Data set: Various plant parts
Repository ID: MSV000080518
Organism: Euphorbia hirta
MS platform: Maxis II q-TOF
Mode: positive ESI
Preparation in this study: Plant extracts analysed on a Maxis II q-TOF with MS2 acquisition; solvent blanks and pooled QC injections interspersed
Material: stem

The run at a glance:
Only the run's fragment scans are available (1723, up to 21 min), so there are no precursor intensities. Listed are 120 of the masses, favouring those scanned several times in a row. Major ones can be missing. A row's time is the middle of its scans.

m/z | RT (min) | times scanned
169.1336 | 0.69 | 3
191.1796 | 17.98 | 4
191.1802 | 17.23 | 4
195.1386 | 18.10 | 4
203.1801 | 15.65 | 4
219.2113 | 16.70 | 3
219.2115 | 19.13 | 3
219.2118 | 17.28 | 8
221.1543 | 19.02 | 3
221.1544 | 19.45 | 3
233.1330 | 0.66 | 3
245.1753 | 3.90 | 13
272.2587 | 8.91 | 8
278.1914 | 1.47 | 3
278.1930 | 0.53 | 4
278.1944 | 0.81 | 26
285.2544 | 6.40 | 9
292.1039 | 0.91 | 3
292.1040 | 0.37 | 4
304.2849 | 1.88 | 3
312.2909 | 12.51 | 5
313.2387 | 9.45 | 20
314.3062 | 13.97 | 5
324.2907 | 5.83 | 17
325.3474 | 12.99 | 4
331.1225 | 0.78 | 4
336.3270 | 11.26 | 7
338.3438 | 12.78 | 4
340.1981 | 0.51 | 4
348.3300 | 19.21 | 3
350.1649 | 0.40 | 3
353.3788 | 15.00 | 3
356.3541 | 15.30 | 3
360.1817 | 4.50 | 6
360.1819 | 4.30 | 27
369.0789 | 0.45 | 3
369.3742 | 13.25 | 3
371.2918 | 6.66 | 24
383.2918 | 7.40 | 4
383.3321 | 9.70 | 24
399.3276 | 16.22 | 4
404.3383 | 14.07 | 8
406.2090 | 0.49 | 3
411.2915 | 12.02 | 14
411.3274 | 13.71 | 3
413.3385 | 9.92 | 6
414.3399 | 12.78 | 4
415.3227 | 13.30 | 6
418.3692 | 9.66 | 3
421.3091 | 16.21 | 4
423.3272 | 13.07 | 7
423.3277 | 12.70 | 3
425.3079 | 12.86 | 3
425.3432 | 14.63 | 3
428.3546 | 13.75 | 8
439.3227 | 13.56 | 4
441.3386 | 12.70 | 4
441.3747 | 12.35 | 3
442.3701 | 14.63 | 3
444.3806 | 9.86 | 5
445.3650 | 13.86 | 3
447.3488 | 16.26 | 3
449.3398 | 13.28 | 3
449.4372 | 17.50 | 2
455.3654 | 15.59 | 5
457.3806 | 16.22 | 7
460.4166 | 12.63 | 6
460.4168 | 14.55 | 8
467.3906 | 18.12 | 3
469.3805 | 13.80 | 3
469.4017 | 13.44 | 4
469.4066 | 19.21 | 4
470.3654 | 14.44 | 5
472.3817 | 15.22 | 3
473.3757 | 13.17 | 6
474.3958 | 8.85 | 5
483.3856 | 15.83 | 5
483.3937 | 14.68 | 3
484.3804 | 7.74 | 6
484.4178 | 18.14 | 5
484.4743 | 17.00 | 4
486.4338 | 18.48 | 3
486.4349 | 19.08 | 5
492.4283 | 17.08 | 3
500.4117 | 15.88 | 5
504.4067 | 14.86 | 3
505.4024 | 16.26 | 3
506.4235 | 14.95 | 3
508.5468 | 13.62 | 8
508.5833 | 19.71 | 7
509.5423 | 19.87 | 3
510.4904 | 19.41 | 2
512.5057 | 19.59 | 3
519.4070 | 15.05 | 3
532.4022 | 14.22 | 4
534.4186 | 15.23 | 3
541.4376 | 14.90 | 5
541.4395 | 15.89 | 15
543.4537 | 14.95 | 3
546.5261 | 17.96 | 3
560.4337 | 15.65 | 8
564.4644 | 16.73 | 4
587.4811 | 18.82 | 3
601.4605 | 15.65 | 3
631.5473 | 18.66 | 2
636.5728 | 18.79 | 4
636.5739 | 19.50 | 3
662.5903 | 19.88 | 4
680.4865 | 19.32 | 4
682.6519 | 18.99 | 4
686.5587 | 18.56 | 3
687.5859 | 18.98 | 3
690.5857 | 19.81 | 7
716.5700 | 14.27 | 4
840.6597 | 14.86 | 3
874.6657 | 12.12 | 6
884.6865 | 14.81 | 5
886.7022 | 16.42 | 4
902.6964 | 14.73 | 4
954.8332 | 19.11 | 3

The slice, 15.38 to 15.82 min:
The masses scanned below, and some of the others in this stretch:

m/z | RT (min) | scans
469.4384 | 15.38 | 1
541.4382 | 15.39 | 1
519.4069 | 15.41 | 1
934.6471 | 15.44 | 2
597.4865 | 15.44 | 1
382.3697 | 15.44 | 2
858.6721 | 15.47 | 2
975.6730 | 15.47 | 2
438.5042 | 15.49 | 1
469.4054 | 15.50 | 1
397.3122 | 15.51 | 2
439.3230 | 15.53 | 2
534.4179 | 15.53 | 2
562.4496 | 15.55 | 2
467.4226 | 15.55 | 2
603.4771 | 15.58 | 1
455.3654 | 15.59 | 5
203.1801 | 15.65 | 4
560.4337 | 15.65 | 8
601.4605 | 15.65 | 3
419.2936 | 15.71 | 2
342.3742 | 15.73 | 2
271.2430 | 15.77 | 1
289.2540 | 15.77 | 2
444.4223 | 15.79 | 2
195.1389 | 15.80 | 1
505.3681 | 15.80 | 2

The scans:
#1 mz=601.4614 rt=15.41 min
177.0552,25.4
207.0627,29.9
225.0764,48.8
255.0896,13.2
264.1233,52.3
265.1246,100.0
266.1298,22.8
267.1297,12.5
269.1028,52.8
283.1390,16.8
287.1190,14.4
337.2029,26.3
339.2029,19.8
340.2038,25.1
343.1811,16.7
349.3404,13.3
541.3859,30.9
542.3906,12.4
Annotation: Best ion formula, uncertain: C36H61N2O5+. This ion alone may not settle the call.

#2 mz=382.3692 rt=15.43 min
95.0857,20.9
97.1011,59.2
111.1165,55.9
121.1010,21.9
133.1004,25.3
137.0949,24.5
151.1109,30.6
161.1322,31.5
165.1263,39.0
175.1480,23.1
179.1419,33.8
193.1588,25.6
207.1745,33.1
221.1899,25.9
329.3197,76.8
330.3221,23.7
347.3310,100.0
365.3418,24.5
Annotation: Likely formula C24H44O2 ([M+NH4]+, ion C24H48NO2+).
Fragment ions:
95.0857 = C7H11+
97.1011 = C7H13+
111.1165 = C8H15+
133.1004 = C10H13+
137.0949 = C9H13O+
151.1109 = C10H15O+
161.1322 = C12H17+
165.1263 = C11H17O+
175.1480 = C13H19+
179.1419 = C12H19O+
193.1588 = C13H21O+
207.1745 = C14H23O+
329.3197 = C24H41+ (2 H2O + NH3 lost)
347.3310 = C24H43O+ (H2O + NH3 lost)
365.3418 = C24H45O2+ (NH3 lost)

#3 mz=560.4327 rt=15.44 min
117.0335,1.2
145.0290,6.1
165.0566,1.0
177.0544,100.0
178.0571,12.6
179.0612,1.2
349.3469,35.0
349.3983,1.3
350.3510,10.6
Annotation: Likely formula C34H54O5 ([M+NH4]+, ion C34H58NO5+).
Fragment ions:
177.0544 = C10H9O3+
349.3469 = C24H45O+

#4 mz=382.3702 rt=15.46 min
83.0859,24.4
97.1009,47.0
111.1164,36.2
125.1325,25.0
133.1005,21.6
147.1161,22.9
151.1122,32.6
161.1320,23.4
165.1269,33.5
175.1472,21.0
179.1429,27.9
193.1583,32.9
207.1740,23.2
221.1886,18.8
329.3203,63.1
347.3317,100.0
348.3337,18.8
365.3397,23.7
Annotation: Likely formula C24H44O2 ([M+NH4]+, ion C24H48NO2+).
Fragment ions:
83.0859 = C6H11+
97.1009 = C7H13+
111.1164 = C8H15+
125.1325 = C9H17+
133.1005 = C10H13+
147.1161 = C11H15+
151.1122 = C10H15O+
161.1320 = C12H17+
165.1269 = C11H17O+
175.1472 = C13H19+
179.1429 = C12H19O+
193.1583 = C13H21O+
207.1740 = C14H23O+
329.3203 = C24H41+ (2 H2O + NH3 lost)
365.3397 = C24H45O2+ (NH3 lost)

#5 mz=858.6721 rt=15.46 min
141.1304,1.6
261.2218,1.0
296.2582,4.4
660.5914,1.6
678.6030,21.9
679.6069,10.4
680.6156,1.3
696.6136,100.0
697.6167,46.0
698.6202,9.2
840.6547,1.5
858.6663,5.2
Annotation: A weak lead: HexCer 42:2;O5, C48H91NO11, [M+H]+. This scan alone may not settle the call.
Fragment ions:
296.2582 = C18H34NO2+
678.6030 = C42H80NO5+ (C6H12O6 lost)
696.6136 = C42H82NO6+ (C6H10O5 lost)
858.6663 = precursor

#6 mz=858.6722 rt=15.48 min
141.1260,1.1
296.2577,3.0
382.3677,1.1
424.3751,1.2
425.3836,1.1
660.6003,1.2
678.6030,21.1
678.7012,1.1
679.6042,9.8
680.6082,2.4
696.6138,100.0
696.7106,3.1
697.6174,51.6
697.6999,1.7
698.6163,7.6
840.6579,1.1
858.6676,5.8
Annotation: Likely the lipid HexCer 42:2;O5 (C48H91NO11, [M+H]+). This scan alone may not settle the call.
Fragment ions:
678.6030 = C42H80NO5+ (C6H12O6 lost)
696.6138 = C42H82NO6+ (C6H10O5 lost)
858.6676 = precursor

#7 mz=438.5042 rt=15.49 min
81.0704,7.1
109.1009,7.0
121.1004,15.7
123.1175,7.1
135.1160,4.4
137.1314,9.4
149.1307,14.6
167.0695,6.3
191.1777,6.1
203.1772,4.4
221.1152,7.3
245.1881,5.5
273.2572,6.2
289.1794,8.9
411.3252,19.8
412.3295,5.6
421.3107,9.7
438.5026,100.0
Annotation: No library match. Formula: undetermined. By mass alone: 137.1314 C10H17+, 109.1009 C8H13+, 81.0704 C6H9+.

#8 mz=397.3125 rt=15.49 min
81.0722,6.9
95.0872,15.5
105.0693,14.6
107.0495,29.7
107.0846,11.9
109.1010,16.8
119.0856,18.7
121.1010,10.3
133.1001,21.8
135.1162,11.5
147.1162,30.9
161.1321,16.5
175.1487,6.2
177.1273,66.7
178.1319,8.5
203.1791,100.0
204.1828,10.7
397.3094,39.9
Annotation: Best ion formula, uncertain: C27H41O2+. This scan alone may not settle the call.
Fragment ions:
105.0693 = C8H9+
107.0495 = C7H7O+
107.0846 = C8H11+
109.1010 = C8H13+
119.0856 = C9H11+
133.1001 = C10H13+
147.1162 = C11H15+
161.1321 = C12H17+
177.1273 = C12H17O+
203.1791 = C15H23+ (C12H18O2 lost)
397.3094 = precursor

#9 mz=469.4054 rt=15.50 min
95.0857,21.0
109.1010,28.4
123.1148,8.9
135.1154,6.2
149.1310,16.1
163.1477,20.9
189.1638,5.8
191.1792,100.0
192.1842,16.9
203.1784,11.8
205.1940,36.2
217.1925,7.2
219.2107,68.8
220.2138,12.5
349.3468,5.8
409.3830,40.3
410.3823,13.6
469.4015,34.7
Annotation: Likely formula C32H52O2 ([M+H]+, ion C32H53O2+). Likely class: Prenol lipids.
Chance of each structure for C32H52O2 [M+H]+:
beta-amyrin acetate, CC(=O)OC1CCC2(C)C(CCC3(C)C2CC=C2C4CC(C)(C)CCC4(C)CCC23C)C1(C)C (0.05)
CC(=O)OC1CCC2(C)C(CCC3(C)C2CC=C2C4C(C)C(C)CCC4(C)CCC23C)C1(C)C (0.05)
other (0.90)
Fragment ions:
95.0857 = C7H11+
109.1010 = C8H13+
163.1477 = C12H19+
189.1638 = C14H21+
191.1792 = C14H23+
203.1784 = C15H23+
205.1940 = C15H25+
219.2107 = C16H27+
349.3468 = C24H45O+ (C8H8O lost)
409.3830 = C30H49+ (C2H4O2 lost)
469.4015 = precursor

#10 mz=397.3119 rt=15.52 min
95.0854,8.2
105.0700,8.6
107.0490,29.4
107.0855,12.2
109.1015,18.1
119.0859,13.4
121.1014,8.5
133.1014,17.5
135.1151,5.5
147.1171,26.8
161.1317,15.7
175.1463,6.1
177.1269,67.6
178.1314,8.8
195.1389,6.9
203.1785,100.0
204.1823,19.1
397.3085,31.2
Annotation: Best ion formula, uncertain: C27H41O2+. This scan alone may not settle the call.
Chance of each structure for C27H42O3 [M+H-H2O]+:
delta7-Dafachronic acid, CC(CCCC(C)C1CCC2C3=CCC4CC(=O)CCC4(C)C3CCC21C)C(=O)O (0.15)
16-Dehydroepicalcitriol, C=C1C(=CC=C2CCCC3(C)C(C(C)CCCC(C)(C)O)=CCC23)CC(O)CC1O (0.03)
other (0.82)
Fragment ions:
95.0854 = C7H11+
105.0700 = C8H9+
107.0490 = C7H7O+
107.0855 = C8H11+
109.1015 = C8H13+
119.0859 = C9H11+
133.1014 = C10H13+
147.1171 = C11H15+
161.1317 = C12H17+
177.1269 = C12H17O+
203.1785 = C15H23+ (C12H18O2 lost)
397.3085 = precursor

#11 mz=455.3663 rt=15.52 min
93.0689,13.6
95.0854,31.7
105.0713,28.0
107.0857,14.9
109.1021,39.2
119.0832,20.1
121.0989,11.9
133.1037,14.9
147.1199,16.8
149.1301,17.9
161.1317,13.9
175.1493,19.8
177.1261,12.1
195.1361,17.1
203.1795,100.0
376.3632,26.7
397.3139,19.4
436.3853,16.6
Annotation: Best ion formula, uncertain: C29H47N2O2+. This scan alone may not settle the call.

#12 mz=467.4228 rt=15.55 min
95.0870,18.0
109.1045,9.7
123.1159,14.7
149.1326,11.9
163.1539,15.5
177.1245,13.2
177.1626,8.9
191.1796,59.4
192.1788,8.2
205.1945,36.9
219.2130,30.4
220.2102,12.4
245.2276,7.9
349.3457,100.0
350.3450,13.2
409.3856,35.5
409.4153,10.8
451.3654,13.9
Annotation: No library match. Ranked ion formulas (unconfirmed): C28H55N2O3+ 0.33. By mass alone: 163.1539 C6H19N4O+.

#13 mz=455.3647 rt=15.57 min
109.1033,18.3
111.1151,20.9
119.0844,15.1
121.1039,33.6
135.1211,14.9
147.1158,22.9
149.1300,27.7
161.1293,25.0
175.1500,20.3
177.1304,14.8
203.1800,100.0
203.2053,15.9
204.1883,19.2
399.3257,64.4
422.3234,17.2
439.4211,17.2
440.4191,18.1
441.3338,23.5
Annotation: Best ion formula, uncertain: C29H47N2O2+. This scan alone may not settle the call.

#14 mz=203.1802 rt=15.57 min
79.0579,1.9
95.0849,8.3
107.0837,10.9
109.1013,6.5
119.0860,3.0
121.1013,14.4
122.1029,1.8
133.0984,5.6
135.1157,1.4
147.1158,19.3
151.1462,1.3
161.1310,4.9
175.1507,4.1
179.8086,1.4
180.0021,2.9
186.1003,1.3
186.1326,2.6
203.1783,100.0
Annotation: Likely formula C15H24O ([M+H-H2O]+, ion C15H23+). This scan alone may not settle the call.
Fragment ions:
95.0849 = C7H11+ (C8H12 lost)
109.1013 = C8H13+ (C7H10 lost)
119.0860 = C9H11+ (C6H12 lost)
147.1158 = C11H15+ (C4H8 lost)
161.1310 = C12H17+ (C3H6 lost)
203.1783 = precursor

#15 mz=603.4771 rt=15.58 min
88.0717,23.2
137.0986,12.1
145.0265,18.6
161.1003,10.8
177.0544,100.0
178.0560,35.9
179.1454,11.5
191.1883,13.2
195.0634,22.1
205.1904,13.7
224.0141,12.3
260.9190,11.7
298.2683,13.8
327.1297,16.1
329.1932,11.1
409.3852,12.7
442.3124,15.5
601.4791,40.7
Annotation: Best ion formula, uncertain: C36H63N2O5+. This ion alone may not settle the call.

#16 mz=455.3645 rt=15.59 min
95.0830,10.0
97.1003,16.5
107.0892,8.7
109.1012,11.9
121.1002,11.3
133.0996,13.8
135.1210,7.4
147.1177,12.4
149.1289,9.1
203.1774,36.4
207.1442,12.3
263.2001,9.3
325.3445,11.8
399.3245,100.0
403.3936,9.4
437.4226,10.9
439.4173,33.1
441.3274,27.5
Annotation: Best ion formula, uncertain: C29H47N2O2+.

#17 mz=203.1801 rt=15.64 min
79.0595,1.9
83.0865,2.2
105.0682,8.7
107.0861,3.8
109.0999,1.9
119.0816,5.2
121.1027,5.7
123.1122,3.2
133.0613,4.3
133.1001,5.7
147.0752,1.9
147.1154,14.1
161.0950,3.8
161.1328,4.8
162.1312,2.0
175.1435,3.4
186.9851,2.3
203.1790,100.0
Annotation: Ion formula C15H23+; adduct and structure open.

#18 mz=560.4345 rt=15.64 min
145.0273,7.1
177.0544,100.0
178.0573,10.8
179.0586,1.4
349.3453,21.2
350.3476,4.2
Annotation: Likely formula C34H54O5 ([M+NH4]+, ion C34H58NO5+).
Fragment ions:
145.0273 = C9H5O2+
177.0544 = C10H9O3+
349.3453 = C24H45O+

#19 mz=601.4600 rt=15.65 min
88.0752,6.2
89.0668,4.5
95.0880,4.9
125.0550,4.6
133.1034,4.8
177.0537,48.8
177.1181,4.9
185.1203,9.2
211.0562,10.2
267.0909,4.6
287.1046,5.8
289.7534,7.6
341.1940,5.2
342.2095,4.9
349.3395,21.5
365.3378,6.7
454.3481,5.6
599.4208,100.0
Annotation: Ion formula C36H61N2O5+; adduct and structure open. This ion alone may not settle the call.

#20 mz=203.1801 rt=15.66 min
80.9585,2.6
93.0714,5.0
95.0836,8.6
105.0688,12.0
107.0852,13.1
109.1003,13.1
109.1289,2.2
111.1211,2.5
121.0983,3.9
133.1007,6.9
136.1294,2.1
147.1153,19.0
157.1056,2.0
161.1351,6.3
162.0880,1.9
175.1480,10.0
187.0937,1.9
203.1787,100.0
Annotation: Likely formula C15H24O ([M+H-H2O]+, ion C15H23+). This scan alone may not settle the call.
Fragment ions:
105.0688 = C8H9+ (C7H14 lost)
107.0852 = C8H11+ (C7H12 lost)
109.1003 = C8H13+ (C7H10 lost)
133.1007 = C10H13+ (C5H10 lost)
147.1153 = C11H15+ (C4H8 lost)
175.1480 = C13H19+ (C2H4 lost)
203.1787 = precursor

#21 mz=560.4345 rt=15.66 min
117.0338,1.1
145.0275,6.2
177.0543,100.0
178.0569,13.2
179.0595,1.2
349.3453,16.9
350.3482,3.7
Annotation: Likely formula C34H54O5 ([M+NH4]+, ion C34H58NO5+).
Fragment ions:
145.0275 = C9H5O2+
177.0543 = C10H9O3+
349.3453 = C24H45O+

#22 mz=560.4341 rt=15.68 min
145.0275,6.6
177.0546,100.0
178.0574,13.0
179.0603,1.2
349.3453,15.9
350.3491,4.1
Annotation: Likely formula C34H54O5 ([M+NH4]+, ion C34H58NO5+).
Fragment ions:
145.0275 = C9H5O2+
177.0546 = C10H9O3+
349.3453 = C24H45O+

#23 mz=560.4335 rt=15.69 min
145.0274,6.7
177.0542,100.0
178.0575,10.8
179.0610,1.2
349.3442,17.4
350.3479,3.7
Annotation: Likely formula C34H54O5 ([M+NH4]+, ion C34H58NO5+).
Fragment ions:
145.0274 = C9H5O2+
177.0542 = C10H9O3+
349.3442 = C24H45O+

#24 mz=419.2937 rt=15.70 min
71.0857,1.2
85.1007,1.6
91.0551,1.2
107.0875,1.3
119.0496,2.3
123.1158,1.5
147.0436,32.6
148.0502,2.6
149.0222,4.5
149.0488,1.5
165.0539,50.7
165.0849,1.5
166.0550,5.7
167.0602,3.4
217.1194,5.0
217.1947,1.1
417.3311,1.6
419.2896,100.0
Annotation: Best ion formula, uncertain: C27H40NaO2+. This ion alone may not settle the call.

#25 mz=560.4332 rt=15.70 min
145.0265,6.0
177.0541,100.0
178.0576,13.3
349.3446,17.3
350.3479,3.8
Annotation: Likely formula C34H54O5 ([M+NH4]+, ion C34H58NO5+).
Fragment ions:
177.0541 = C10H9O3+
349.3446 = C24H45O+

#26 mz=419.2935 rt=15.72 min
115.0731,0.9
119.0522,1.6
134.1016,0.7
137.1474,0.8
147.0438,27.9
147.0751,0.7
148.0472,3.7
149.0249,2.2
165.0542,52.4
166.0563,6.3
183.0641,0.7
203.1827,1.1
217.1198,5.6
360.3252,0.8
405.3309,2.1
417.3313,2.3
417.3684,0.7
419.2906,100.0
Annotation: Best ion formula, uncertain: C27H40NaO2+. This ion alone may not settle the call.

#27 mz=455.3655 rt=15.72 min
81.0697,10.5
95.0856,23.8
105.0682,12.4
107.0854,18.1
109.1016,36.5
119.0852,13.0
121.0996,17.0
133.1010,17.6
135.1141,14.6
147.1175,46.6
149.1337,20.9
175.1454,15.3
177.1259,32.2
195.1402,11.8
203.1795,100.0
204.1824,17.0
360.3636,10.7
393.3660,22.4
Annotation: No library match. Formula: undetermined. By mass alone: 133.1010 C10H13+, 119.0852 C9H11+, 109.1016 C8H13+, 107.0854 C8H11+, 95.0856 C7H11+, 81.0697 C6H9+.

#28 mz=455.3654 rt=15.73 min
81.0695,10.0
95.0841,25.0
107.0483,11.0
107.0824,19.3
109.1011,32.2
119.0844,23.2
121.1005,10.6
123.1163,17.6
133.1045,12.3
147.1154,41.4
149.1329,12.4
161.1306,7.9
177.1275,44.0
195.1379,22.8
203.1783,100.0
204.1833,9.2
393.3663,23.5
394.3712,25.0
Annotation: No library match. Ranked ion formulas (unconfirmed): C29H47N2O2+ 0.43. By mass alone: 147.1154 C11H15+, 119.0844 C9H11+, 109.1011 C8H13+, 81.0695 C6H9+.

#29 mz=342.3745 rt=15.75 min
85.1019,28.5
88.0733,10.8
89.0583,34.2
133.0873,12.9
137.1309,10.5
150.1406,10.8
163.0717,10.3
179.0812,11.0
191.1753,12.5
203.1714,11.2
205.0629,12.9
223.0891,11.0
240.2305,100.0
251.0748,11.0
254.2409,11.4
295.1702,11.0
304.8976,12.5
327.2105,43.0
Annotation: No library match. Formula: undetermined.

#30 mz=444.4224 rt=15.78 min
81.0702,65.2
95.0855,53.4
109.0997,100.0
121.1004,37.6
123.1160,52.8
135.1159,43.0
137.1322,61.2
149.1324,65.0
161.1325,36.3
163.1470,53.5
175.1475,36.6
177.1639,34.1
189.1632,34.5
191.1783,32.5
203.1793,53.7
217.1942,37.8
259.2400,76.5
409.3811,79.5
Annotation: Likely formula C30H50O ([M+NH4]+, ion C30H54NO+).
Chance of each structure:
2,3-Oxidosqualene, CC(C)=CCCC(C)=CCCC(C)=CCCC=C(C)CCC=C(C)CCC1OC1(C)C as [M+NH4]+ (0.18)
C=CC(C)(O)CCC=C(C)CCC=C(C)CCC=C(C)CCC=C(C)CCC=C(C)C as [M+NH4]+ (0.04)
12-hydroxysqualene, CC(C)=CCCC(C)=CCCC(C)=CCC(O)C=C(C)CCC=C(C)CCC=C(C)C as [M+NH4]+ (0.03)
CC(C)=CCCC(C)(O)C1CCC2(C)C1CCC1C3(C)CCC(N)C(C)(C)C3CCC12C as [M+H]+ (0.03)
other (0.72)
Fragment ions:
81.0702 = C6H9+
95.0855 = C7H11+
137.1322 = C10H17+
161.1325 = C12H17+
163.1470 = C12H19+
175.1475 = C13H19+
177.1639 = C13H21+
189.1632 = C14H21+
191.1783 = C14H23+
203.1793 = C15H23+
217.1942 = C16H25+
259.2400 = C19H31+ (C11H23NO lost)
409.3811 = C30H49+ (H2O + NH3 lost)

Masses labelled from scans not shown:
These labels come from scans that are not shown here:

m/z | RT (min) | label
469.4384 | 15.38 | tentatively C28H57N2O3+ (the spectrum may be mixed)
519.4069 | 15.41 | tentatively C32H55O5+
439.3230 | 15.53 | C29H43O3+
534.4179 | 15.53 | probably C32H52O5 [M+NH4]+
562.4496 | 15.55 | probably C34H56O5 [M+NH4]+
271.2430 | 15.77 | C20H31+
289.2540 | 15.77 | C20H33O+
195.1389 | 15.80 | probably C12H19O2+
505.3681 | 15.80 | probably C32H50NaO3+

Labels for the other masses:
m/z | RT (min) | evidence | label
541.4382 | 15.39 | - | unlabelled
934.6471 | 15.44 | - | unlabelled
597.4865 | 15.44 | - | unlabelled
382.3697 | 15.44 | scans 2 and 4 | probably C24H44O2 [M+NH4]+
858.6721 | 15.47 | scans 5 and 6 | likely HexCer 42:2;O5, C48H91NO11 [M+H]+
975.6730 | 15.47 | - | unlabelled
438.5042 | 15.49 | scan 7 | unlabelled
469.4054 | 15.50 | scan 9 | probably C32H52O2 [M+H]+
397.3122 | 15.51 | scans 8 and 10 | tentatively C27H41O2+
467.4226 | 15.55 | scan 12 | unlabelled
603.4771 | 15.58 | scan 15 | tentatively C36H63N2O5+
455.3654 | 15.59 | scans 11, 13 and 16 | tentatively C29H47N2O2+
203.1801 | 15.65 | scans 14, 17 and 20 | probably C15H24O [M+H-H2O]+
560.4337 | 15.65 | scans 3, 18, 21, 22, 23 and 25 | probably C34H54O5 [M+NH4]+
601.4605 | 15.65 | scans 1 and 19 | tentatively C36H61N2O5+
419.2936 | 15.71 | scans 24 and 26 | tentatively C27H40NaO2+
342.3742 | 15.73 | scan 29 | unlabelled
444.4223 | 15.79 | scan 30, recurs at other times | probably C30H50O [M+NH4]+ (perhaps background, or a peak's tail)